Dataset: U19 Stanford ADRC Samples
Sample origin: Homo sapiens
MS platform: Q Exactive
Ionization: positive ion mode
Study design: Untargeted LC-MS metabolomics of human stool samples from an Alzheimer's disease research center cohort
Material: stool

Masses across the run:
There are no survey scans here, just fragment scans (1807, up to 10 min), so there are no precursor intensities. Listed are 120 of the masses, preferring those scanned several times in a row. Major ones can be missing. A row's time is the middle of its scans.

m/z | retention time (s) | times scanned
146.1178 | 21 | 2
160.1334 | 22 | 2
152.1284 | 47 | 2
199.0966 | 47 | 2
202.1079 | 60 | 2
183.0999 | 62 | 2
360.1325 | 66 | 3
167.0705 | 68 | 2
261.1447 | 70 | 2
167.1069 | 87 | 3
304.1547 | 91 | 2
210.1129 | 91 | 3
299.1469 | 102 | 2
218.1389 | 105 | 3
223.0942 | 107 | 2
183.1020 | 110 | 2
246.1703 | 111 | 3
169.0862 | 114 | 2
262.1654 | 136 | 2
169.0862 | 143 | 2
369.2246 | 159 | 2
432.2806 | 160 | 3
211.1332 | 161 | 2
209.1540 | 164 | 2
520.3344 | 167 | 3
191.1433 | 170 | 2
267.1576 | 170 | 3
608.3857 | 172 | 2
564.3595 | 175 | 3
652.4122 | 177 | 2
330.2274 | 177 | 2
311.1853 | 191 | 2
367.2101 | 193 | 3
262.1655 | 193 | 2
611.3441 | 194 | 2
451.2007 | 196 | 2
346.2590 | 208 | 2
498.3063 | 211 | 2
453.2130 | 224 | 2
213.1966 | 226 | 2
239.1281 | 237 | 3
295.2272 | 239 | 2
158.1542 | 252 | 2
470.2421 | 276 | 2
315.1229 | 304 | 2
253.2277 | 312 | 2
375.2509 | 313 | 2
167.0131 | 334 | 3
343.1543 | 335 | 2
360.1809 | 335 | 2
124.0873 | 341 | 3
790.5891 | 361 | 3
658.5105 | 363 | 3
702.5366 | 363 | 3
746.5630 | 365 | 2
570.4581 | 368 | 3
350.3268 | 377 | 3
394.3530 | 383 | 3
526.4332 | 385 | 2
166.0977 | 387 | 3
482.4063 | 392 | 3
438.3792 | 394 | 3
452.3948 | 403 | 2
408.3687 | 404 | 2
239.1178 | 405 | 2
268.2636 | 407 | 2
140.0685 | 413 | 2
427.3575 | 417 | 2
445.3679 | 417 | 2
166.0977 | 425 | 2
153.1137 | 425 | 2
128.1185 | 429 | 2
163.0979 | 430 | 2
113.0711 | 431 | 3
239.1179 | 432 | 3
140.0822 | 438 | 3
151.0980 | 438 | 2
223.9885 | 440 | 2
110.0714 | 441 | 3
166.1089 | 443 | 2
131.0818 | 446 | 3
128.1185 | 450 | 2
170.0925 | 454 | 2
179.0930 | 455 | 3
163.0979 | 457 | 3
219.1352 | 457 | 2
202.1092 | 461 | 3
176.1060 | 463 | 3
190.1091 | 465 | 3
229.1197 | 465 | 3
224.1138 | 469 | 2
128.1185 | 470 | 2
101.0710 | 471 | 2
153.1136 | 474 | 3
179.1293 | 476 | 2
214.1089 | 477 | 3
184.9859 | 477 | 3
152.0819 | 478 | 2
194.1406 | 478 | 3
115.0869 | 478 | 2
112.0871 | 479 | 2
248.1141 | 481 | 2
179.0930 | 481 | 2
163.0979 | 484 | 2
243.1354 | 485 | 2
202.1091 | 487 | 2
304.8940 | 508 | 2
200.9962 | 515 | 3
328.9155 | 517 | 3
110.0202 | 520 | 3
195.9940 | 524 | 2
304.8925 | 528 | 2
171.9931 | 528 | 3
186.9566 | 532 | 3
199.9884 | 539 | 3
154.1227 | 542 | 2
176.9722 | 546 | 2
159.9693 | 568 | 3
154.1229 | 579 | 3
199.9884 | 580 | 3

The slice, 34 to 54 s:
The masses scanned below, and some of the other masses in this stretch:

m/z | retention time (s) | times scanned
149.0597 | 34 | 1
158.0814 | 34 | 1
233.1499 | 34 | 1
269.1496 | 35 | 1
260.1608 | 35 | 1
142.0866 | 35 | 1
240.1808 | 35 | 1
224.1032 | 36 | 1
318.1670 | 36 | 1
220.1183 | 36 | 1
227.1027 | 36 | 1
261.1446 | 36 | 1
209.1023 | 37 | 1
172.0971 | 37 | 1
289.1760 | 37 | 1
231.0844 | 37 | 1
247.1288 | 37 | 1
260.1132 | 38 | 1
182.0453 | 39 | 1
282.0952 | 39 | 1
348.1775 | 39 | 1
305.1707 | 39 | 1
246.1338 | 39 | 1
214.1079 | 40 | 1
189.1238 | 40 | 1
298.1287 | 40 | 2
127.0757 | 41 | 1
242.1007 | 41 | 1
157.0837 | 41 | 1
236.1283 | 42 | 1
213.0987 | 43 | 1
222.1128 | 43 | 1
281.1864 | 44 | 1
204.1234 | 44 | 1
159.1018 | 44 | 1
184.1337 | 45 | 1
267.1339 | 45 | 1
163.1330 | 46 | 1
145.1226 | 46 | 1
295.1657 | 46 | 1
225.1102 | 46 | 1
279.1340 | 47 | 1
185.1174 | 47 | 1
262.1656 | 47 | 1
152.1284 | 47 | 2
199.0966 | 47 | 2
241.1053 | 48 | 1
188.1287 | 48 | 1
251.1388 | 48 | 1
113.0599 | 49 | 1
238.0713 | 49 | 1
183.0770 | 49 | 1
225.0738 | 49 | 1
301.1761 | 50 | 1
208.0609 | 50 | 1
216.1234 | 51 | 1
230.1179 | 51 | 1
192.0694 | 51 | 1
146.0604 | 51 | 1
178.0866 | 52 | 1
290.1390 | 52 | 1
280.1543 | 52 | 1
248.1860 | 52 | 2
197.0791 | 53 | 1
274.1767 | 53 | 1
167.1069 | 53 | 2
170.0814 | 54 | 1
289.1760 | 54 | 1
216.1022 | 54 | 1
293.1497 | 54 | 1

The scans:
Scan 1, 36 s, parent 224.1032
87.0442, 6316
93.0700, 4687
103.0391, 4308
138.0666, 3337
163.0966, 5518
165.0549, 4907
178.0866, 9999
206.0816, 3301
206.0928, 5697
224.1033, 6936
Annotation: Fragment formulas: 206.0928 C10H12N3O2+, 165.0549 C9H9O3+, 87.0442 C4H7O2+. Likely formula C10H13N3O3 ([M+H]+, ion C10H14N3O3+).

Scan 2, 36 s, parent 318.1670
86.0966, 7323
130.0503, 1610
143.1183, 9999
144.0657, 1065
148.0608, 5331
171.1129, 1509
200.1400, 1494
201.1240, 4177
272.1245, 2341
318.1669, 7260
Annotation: Peaks explained: 143.1183 C7H15N2O+, 86.0966 C5H12N+. Likely formula C13H23N3O6 ([M+H]+, ion C13H24N3O6+).

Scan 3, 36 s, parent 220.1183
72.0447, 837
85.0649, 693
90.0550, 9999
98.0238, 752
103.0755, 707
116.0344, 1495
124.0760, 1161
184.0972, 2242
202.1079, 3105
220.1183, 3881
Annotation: Fragment formulas: 202.1079 C9H16NO4+, 184.0972 C9H14NO3+, 90.0550 C3H8NO2+. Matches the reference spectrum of pantothenic acid. Formula C9H17NO5, ion [M+H]+, structure CC(C)(CO)C(O)C(=O)NCCC(=O)O. Compound class: Organooxygen compounds.

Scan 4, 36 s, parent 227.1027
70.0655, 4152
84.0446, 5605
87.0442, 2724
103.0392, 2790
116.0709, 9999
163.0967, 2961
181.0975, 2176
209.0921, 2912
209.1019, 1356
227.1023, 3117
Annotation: Likely formula C10H14N2O4 ([M+H]+, ion C10H15N2O4+).

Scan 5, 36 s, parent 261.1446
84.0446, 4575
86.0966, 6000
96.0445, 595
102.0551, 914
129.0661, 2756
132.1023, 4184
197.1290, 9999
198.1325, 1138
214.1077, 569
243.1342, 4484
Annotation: Fragments: 243.1342 C11H19N2O4+, 197.1290 C10H17N2O2+, 86.0966 C5H12N+, 84.0446 C4H6NO+. Likely formula C11H20N2O5 ([M+H]+, ion C11H21N2O5+). Class: Carboxylic acids and derivatives.
Candidates for C11H20N2O5 [M+H]+, with the chance of each:
0.43 glutamylisoleucine, CCC(C)C(NC(=O)C(N)CCC(=O)O)C(=O)O
0.03 Glu-Leu, CC(C)CC(NC(=O)C(N)CCC(=O)O)C(=O)O
0.03 gamma-Glu-Ile, CCC(C)C(NC(=O)CCC(N)C(=O)O)C(=O)O
0.51 other

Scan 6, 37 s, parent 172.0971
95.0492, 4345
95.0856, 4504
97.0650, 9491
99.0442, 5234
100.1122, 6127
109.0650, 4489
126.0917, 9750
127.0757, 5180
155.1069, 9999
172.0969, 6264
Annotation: Fragments: 126.0917 C7H12NO+, 100.1122 C6H14N+, 97.0650 C6H9O+. The ion is C8H14NO3+.

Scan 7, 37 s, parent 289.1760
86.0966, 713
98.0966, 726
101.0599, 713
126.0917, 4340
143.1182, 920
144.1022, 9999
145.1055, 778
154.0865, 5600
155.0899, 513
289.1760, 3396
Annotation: Fragment formulas: 154.0865 C8H12NO2+, 144.1022 C7H14NO2+, 143.1182 C7H15N2O+, 126.0917 C7H12NO+, 98.0966 C6H12N+, 86.0966 C5H12N+. Likely formula C13H24N2O5 ([M+H]+, ion C13H25N2O5+). Class: Carboxylic acids and derivatives.

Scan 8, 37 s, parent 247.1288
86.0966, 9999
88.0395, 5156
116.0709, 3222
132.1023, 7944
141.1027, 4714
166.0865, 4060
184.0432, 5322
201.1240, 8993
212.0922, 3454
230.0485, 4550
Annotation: Fragment formulas: 201.1240 C9H17N2O3+, 166.0865 C9H12NO2+, 141.1027 C7H13N2O+, 132.1023 C6H14NO2+, 88.0395 C3H6NO2+, 86.0966 C5H12N+. Likely formula C10H18N2O5 ([M+H]+, ion C10H19N2O5+). Class: Carboxylic acids and derivatives.
Candidates for C10H18N2O5 [M+H]+, with the chance of each:
0.17 Asp-Ile, CCC(C)C(NC(=O)C(N)CC(=O)O)C(=O)O
0.07 aspartylleucine, CC(C)CC(NC(=O)C(N)CC(=O)O)C(=O)O
0.76 other

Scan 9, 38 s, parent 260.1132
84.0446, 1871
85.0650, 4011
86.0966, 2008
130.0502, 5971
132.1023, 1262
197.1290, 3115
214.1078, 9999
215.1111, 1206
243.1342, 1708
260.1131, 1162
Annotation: Peaks explained: 214.1078 C10H16NO4+, 130.0502 C5H8NO3+. The ion is C11H18NO6+. Class: Carboxylic acids and derivatives.

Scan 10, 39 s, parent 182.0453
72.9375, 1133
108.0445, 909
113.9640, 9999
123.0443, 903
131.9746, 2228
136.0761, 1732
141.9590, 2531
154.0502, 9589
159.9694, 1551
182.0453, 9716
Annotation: Fragment formulas: 154.0502 C7H8NO3+, 123.0443 C7H7O2+, 108.0445 C6H6NO+. Ion formula probably C8H8NO4+.

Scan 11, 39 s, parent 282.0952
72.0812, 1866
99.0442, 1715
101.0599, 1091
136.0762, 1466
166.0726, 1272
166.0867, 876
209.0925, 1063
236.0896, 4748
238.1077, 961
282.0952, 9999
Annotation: The ion is C11H17NNaO6+. This ion alone may not settle the call.

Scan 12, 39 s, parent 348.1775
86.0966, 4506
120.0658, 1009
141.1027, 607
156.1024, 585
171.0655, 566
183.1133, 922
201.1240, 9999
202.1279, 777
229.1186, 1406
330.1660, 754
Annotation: Likely formula C14H25N3O7 ([M+H]+, ion C14H26N3O7+). Class: Polypeptides.

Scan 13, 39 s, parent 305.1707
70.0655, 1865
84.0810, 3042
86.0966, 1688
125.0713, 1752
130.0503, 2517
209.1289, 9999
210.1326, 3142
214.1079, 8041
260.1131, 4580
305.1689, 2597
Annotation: Tentative formulas, best first: C13H25N2O6+ 0.49. Losses from the precursor: C2H7N to 260.1131, C3H9NO2 to 214.1079. Fragments with one fitting formula: 130.0503 C5H8NO3+, 125.0713 C6H9N2O+, 86.0966 C5H12N+, 84.0810 C5H10N+, 70.0655 C4H8N+. Possible markers: 86.0966 (leucine or isoleucine immonium), 84.0810 (lysine or pipecolate immonium), 70.0655 (proline immonium).

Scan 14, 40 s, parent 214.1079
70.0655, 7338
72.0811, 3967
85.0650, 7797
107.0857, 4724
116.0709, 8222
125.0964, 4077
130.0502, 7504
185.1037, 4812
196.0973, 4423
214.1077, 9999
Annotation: Fragment formulas: 196.0973 C10H14NO3+, 130.0502 C5H8NO3+, 116.0709 C5H10NO2+, 107.0857 C8H11+, 85.0650 C5H9O+, 70.0655 C4H8N+. The ion is C10H16NO4+.

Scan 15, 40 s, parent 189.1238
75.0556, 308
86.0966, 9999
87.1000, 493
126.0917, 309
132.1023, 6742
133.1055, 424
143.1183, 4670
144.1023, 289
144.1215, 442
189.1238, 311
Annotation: Assigned product ions: 143.1183 C7H15N2O+, 132.1023 C6H14NO2+, 86.0966 C5H12N+. Likely formula C8H16N2O3 ([M+H]+, ion C8H17N2O3+). Class: Carboxylic acids and derivatives.
Candidates for C8H16N2O3 [M+H]+, with the chance of each:
0.15 Gly-Ile, CCC(C)C(NC(=O)CN)C(=O)O
0.12 Gly-Leu, CC(C)CC(NC(=O)CN)C(=O)O
0.73 other

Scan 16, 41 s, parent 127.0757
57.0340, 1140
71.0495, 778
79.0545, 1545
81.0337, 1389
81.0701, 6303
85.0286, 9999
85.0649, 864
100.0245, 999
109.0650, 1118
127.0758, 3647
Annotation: Fragment formulas: 85.0286 C4H5O2+, 81.0701 C6H9+, 81.0337 C5H5O+, 79.0545 C6H7+. The ion is C7H11O2+.

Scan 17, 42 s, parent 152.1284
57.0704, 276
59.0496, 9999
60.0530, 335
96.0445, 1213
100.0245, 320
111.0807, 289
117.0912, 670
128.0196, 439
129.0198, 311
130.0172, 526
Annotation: Assigned product ions: 117.0912 C6H13O2+, 59.0496 C3H7O+. Likely formula C6H14O3 ([M+NH4]+, ion C6H18NO3+).
Candidates for C6H14O3 [M+NH4]+, with the chance of each:
0.12 poly(propylene glycol) macromolecule, CC(O)COC(C)CO
0.07 1,1'-oxydi-2-propanol, CC(O)COCC(C)O
0.81 other

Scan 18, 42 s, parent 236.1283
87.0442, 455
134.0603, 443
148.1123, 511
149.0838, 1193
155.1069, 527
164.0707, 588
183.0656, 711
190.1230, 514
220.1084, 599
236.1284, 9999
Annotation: Fragment formulas: 190.1230 C12H16NO+, 164.0707 C9H10NO2+, 155.1069 C9H15O2+. Likely formula C13H17NO3 ([M+H]+, ion C13H18NO3+).

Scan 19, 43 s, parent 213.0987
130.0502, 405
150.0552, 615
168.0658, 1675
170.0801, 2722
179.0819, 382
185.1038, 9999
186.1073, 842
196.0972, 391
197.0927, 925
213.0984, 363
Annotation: Assigned ions: 185.1038 C7H13N4O2+, 130.0502 C5H8NO3+. Likely formula C8H12N4O3 ([M+H]+, ion C8H13N4O3+).
Candidates for C8H12N4O3 [M+H]+, with the chance of each:
0.48 CN(C=O)c1c(N)n(C)c(=O)n(C)c1=O
0.52 other

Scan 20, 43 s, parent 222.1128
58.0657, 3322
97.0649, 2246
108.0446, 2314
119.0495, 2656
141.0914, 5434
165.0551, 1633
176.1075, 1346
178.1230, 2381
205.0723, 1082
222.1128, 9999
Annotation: Assigned product ions: 141.0914 C8H13O2+, 119.0495 C8H7O+, 58.0657 C3H8N+. The ion is C12H16NO3+.

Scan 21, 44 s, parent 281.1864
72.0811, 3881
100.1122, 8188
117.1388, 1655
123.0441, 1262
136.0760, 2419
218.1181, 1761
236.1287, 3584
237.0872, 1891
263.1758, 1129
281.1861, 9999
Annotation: Peaks explained: 236.1287 C13H18NO3+, 136.0760 C8H10NO+, 100.1122 C6H14N+, 72.0811 C4H10N+. Likely formula C15H24N2O3 ([M+H]+, ion C15H25N2O3+).

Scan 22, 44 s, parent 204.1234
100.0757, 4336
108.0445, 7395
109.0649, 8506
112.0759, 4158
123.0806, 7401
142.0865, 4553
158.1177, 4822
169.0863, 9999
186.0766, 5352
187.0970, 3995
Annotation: Assigned ions: 169.0863 C9H13O3+, 158.1177 C8H16NO2+, 142.0865 C7H12NO2+, 123.0806 C8H11O+, 109.0649 C7H9O+, 108.0445 C6H6NO+. The ion is C9H18NO4+.

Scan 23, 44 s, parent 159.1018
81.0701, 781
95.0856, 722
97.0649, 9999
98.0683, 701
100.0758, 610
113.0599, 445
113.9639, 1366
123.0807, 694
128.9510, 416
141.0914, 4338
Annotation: Fragments: 141.0914 C8H13O2+, 123.0807 C8H11O+, 113.0599 C6H9O2+, 97.0649 C6H9O+, 95.0856 C7H11+, 81.0701 C6H9+. Likely formula C8H14O3 ([M+H]+, ion C8H15O3+).

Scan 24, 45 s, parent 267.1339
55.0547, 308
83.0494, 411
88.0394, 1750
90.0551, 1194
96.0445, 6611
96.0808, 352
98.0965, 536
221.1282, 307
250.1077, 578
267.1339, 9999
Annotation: Fragment formulas: 96.0445 C5H6NO+, 90.0551 C3H8NO2+, 88.0394 C3H6NO2+. Likely formula C13H18N2O4 ([M+H]+, ion C13H19N2O4+).

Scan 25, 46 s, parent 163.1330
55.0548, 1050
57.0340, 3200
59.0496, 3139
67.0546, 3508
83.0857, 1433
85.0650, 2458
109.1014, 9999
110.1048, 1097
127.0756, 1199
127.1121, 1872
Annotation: Fragment formulas: 109.1014 C8H13+, 67.0546 C5H7+, 57.0340 C3H5O+. Likely formula C8H18O3 ([M+H]+, ion C8H19O3+).

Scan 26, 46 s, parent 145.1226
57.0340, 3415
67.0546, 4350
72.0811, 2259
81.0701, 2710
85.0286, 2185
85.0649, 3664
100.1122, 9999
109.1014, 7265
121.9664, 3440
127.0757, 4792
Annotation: Elutes with scan 25, and the two masses fit one molecule, C8H18O3, as [M+H]+ there and [M+H-H2O]+ here. Going by this scan only: Losses from the precursor: 2 H2O to 109.1014. Fragments with one fitting formula: 100.1122 C6H14N+, 85.0649 C5H9O+, 72.0811 C4H10N+, 57.0340 C3H5O+.

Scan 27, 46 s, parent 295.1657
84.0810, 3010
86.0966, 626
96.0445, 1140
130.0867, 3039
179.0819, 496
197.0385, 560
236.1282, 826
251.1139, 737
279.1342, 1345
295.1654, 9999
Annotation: Assigned ions: 279.1342 C14H19N2O4+, 130.0867 C6H12NO2+, 96.0445 C5H6NO+, 84.0810 C5H10N+. The ion is C15H23N2O4+.

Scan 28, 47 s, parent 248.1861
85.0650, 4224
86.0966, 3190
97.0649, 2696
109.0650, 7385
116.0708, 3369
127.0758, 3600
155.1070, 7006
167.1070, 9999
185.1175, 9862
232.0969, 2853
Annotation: Fragments: 185.1175 C10H17O3+, 167.1070 C10H15O2+. The ion is C12H26NO4+.

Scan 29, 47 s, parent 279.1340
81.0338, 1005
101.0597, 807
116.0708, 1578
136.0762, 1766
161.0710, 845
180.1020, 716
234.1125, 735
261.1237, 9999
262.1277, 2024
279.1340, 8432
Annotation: Fragment formulas: 261.1237 C14H17N2O3+, 136.0762 C8H10NO+. The ion is C14H19N2O4+. Class: Carboxylic acids and derivatives.

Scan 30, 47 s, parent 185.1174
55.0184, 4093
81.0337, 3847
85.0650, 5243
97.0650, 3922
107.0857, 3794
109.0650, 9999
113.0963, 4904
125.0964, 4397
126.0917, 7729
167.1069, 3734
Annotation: Assigned product ions: 125.0964 C8H13O+, 113.0963 C7H13O+, 109.0650 C7H9O+, 97.0650 C6H9O+, 85.0650 C5H9O+, 55.0184 C3H3O+. Likely formula C10H16O3 ([M+H]+, ion C10H17O3+).

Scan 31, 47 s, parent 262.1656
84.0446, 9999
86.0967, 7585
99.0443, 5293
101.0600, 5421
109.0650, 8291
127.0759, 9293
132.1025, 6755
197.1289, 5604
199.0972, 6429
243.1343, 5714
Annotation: Tentative formulas, best first: C12H24NO5+ 0.51. Assuming C12H24NO5+: fragment formulas: 199.0972 C10H15O4+, 127.0759 C7H11O2+, 109.0650 C7H9O+.

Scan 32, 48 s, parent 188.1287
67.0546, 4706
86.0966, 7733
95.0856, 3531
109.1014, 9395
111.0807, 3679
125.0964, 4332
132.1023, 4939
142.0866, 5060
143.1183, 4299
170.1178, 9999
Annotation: Assigned product ions: 170.1178 C9H16NO2+, 142.0866 C7H12NO2+, 109.1014 C8H13+, 86.0966 C5H12N+. Ion formula probably C9H18NO3+.

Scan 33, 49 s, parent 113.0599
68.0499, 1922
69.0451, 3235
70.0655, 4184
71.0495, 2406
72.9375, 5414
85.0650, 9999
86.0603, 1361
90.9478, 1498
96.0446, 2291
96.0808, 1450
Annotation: Losses from the precursor: CO to 85.0650, C2H2O to 71.0495. Fragments with one fitting formula: 85.0650 C5H9O+, 71.0495 C4H7O+, 69.0451 C3H5N2+, 68.0499 C4H6N+.

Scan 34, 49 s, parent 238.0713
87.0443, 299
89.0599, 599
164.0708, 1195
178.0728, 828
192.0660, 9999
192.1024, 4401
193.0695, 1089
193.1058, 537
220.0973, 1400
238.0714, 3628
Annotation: Likely formula C11H11NO5 ([M+H]+, ion C11H12NO5+).

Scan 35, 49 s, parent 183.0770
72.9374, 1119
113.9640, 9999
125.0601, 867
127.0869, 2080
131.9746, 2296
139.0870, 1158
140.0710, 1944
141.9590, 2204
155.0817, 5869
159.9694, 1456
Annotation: The ion is C8H11N2O3+. This ion alone may not settle the call. Much of the strong signal is not assigned to this ion.

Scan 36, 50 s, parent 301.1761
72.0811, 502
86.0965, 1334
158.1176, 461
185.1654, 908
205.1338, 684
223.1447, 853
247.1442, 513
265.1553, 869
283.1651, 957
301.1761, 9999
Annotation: Peaks explained: 283.1651 C14H23N2O4+, 86.0965 C5H12N+. The ion is C14H25N2O5+.

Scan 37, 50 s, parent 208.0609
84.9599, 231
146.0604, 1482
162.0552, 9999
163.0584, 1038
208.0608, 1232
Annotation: Fragments: 162.0552 C9H8NO2+, 146.0604 C9H8NO+. Likely formula C10H9NO4 ([M+H]+, ion C10H10NO4+).

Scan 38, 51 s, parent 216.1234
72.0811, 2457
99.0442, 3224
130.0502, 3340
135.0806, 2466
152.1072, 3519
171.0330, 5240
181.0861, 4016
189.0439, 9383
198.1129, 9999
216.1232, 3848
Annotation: Fragments: 198.1129 C10H16NO3+, 181.0861 C10H13O3+, 152.1072 C9H14NO+, 135.0806 C9H11O+, 130.0502 C5H8NO3+, 99.0442 C5H7O2+. Likely formula C10H17NO4 ([M+H]+, ion C10H18NO4+).

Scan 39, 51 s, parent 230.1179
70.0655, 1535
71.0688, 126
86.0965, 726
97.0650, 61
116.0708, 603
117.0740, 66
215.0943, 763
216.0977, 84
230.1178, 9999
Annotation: Peaks explained: 116.0708 C5H10NO2+, 70.0655 C4H8N+. Likely formula C14H15NO2 ([M+H]+, ion C14H16NO2+).

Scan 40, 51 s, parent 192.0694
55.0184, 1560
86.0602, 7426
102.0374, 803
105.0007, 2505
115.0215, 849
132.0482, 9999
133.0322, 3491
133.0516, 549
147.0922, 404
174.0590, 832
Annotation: Fragments: 133.0322 C5H9O2S+, 132.0482 C5H10NOS+, 86.0602 C4H8NO+. The ion is C7H14NO3S+. Class: Carboxylic acids and derivatives.

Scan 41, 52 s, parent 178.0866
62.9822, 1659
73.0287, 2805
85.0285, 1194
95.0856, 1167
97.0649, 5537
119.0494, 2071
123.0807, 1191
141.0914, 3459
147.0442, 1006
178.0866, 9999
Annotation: The ion is C10H12NO2+.

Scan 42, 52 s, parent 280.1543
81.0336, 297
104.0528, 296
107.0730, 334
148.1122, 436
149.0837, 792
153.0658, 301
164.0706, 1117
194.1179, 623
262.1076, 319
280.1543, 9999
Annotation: Fragment formulas: 194.1179 C11H16NO2+, 164.0706 C9H10NO2+, 148.1122 C10H14N+, 81.0336 C5H5O+. The ion is C15H22NO4+.

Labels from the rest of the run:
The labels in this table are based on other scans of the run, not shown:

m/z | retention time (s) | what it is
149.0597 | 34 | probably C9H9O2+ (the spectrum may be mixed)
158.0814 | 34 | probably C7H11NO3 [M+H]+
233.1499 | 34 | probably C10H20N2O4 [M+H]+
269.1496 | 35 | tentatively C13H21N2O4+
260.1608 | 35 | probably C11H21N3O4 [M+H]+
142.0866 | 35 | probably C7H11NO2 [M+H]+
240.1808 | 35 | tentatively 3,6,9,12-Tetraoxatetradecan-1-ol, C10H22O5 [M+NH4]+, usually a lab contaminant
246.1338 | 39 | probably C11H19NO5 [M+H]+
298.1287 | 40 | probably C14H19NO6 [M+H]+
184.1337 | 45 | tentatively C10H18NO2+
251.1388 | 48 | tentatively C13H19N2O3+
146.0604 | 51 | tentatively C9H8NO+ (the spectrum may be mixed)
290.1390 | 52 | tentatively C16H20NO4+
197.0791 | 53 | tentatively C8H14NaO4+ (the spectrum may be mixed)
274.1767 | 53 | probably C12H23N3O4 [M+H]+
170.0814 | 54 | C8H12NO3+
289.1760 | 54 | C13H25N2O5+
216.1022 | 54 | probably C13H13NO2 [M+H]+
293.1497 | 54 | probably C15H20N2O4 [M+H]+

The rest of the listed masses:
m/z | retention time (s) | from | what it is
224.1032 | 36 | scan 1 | probably C10H13N3O3 [M+H]+
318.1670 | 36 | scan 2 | probably C13H23N3O6 [M+H]+
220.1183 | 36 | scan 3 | putatively pantothenic acid, C9H17NO5 [M+H]+
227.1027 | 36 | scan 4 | probably C10H14N2O4 [M+H]+
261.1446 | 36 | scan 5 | probably C11H20N2O5 [M+H]+
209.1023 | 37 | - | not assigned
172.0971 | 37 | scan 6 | C8H14NO3+
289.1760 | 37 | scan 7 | probably C13H24N2O5 [M+H]+
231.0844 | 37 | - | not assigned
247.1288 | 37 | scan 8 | probably C10H18N2O5 [M+H]+
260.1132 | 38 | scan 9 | C11H18NO6+
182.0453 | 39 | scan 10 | tentatively C8H8NO4+
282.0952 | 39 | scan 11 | probably C11H17NNaO6+
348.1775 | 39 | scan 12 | probably C14H25N3O7 [M+H]+
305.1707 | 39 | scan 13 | not assigned
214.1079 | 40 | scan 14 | C10H16NO4+
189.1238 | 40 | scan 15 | probably C8H16N2O3 [M+H]+
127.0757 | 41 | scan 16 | C7H11O2+
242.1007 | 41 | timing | probably [M+Na]+ of the molecule that gives 220.1183 (putatively pantothenic acid)
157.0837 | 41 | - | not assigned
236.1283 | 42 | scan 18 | probably C13H17NO3 [M+H]+
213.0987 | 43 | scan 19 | probably C8H12N4O3 [M+H]+
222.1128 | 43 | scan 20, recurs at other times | C12H16NO3+ (perhaps background, or a peak's tail)
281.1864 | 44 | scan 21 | probably C15H24N2O3 [M+H]+
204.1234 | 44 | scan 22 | C9H18NO4+
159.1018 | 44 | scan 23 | probably C8H14O3 [M+H]+
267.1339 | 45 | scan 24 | probably C13H18N2O4 [M+H]+
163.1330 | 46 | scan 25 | probably C8H18O3 [M+H]+
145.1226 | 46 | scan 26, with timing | probably [M+H-H2O]+ of the molecule that gives 163.1330 (C8H18O3)
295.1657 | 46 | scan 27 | C15H23N2O4+
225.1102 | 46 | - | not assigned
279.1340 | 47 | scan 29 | C14H19N2O4+
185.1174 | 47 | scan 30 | probably C10H16O3 [M+H]+
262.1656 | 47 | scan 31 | not assigned
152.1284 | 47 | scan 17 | probably C6H14O3 [M+NH4]+
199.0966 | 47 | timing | probably [M+H-NH3]+ of the molecule that gives 216.1234 (C10H17NO4)
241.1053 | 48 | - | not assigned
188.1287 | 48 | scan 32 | tentatively C9H18NO3+
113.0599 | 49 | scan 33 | not assigned
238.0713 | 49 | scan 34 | probably C11H11NO5 [M+H]+
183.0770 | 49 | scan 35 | probably C8H11N2O3+ (the spectrum may be mixed)
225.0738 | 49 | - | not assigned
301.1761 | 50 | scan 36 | C14H25N2O5+
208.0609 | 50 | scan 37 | probably C10H9NO4 [M+H]+
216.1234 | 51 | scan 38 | probably C10H17NO4 [M+H]+
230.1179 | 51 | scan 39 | probably C14H15NO2 [M+H]+
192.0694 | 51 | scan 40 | C7H14NO3S+
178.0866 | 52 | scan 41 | C10H12NO2+
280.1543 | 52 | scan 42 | C15H22NO4+
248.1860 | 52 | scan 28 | C12H26NO4+
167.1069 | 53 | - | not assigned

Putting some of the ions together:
- At 36 s, 2 masses probably come from one molecule, putatively pantothenic acid (C9H17NO5): 220.1183 [M+H]+ and 242.1007 [M+Na]+.
- At 46 s, 2 masses probably come from one molecule, C8H18O3: 163.1330 [M+H]+ and 145.1226 [M+H-H2O]+.
- At 51 s, 2 masses probably come from one molecule, C10H17NO4: 216.1234 [M+H]+ and 199.0966 [M+H-NH3]+.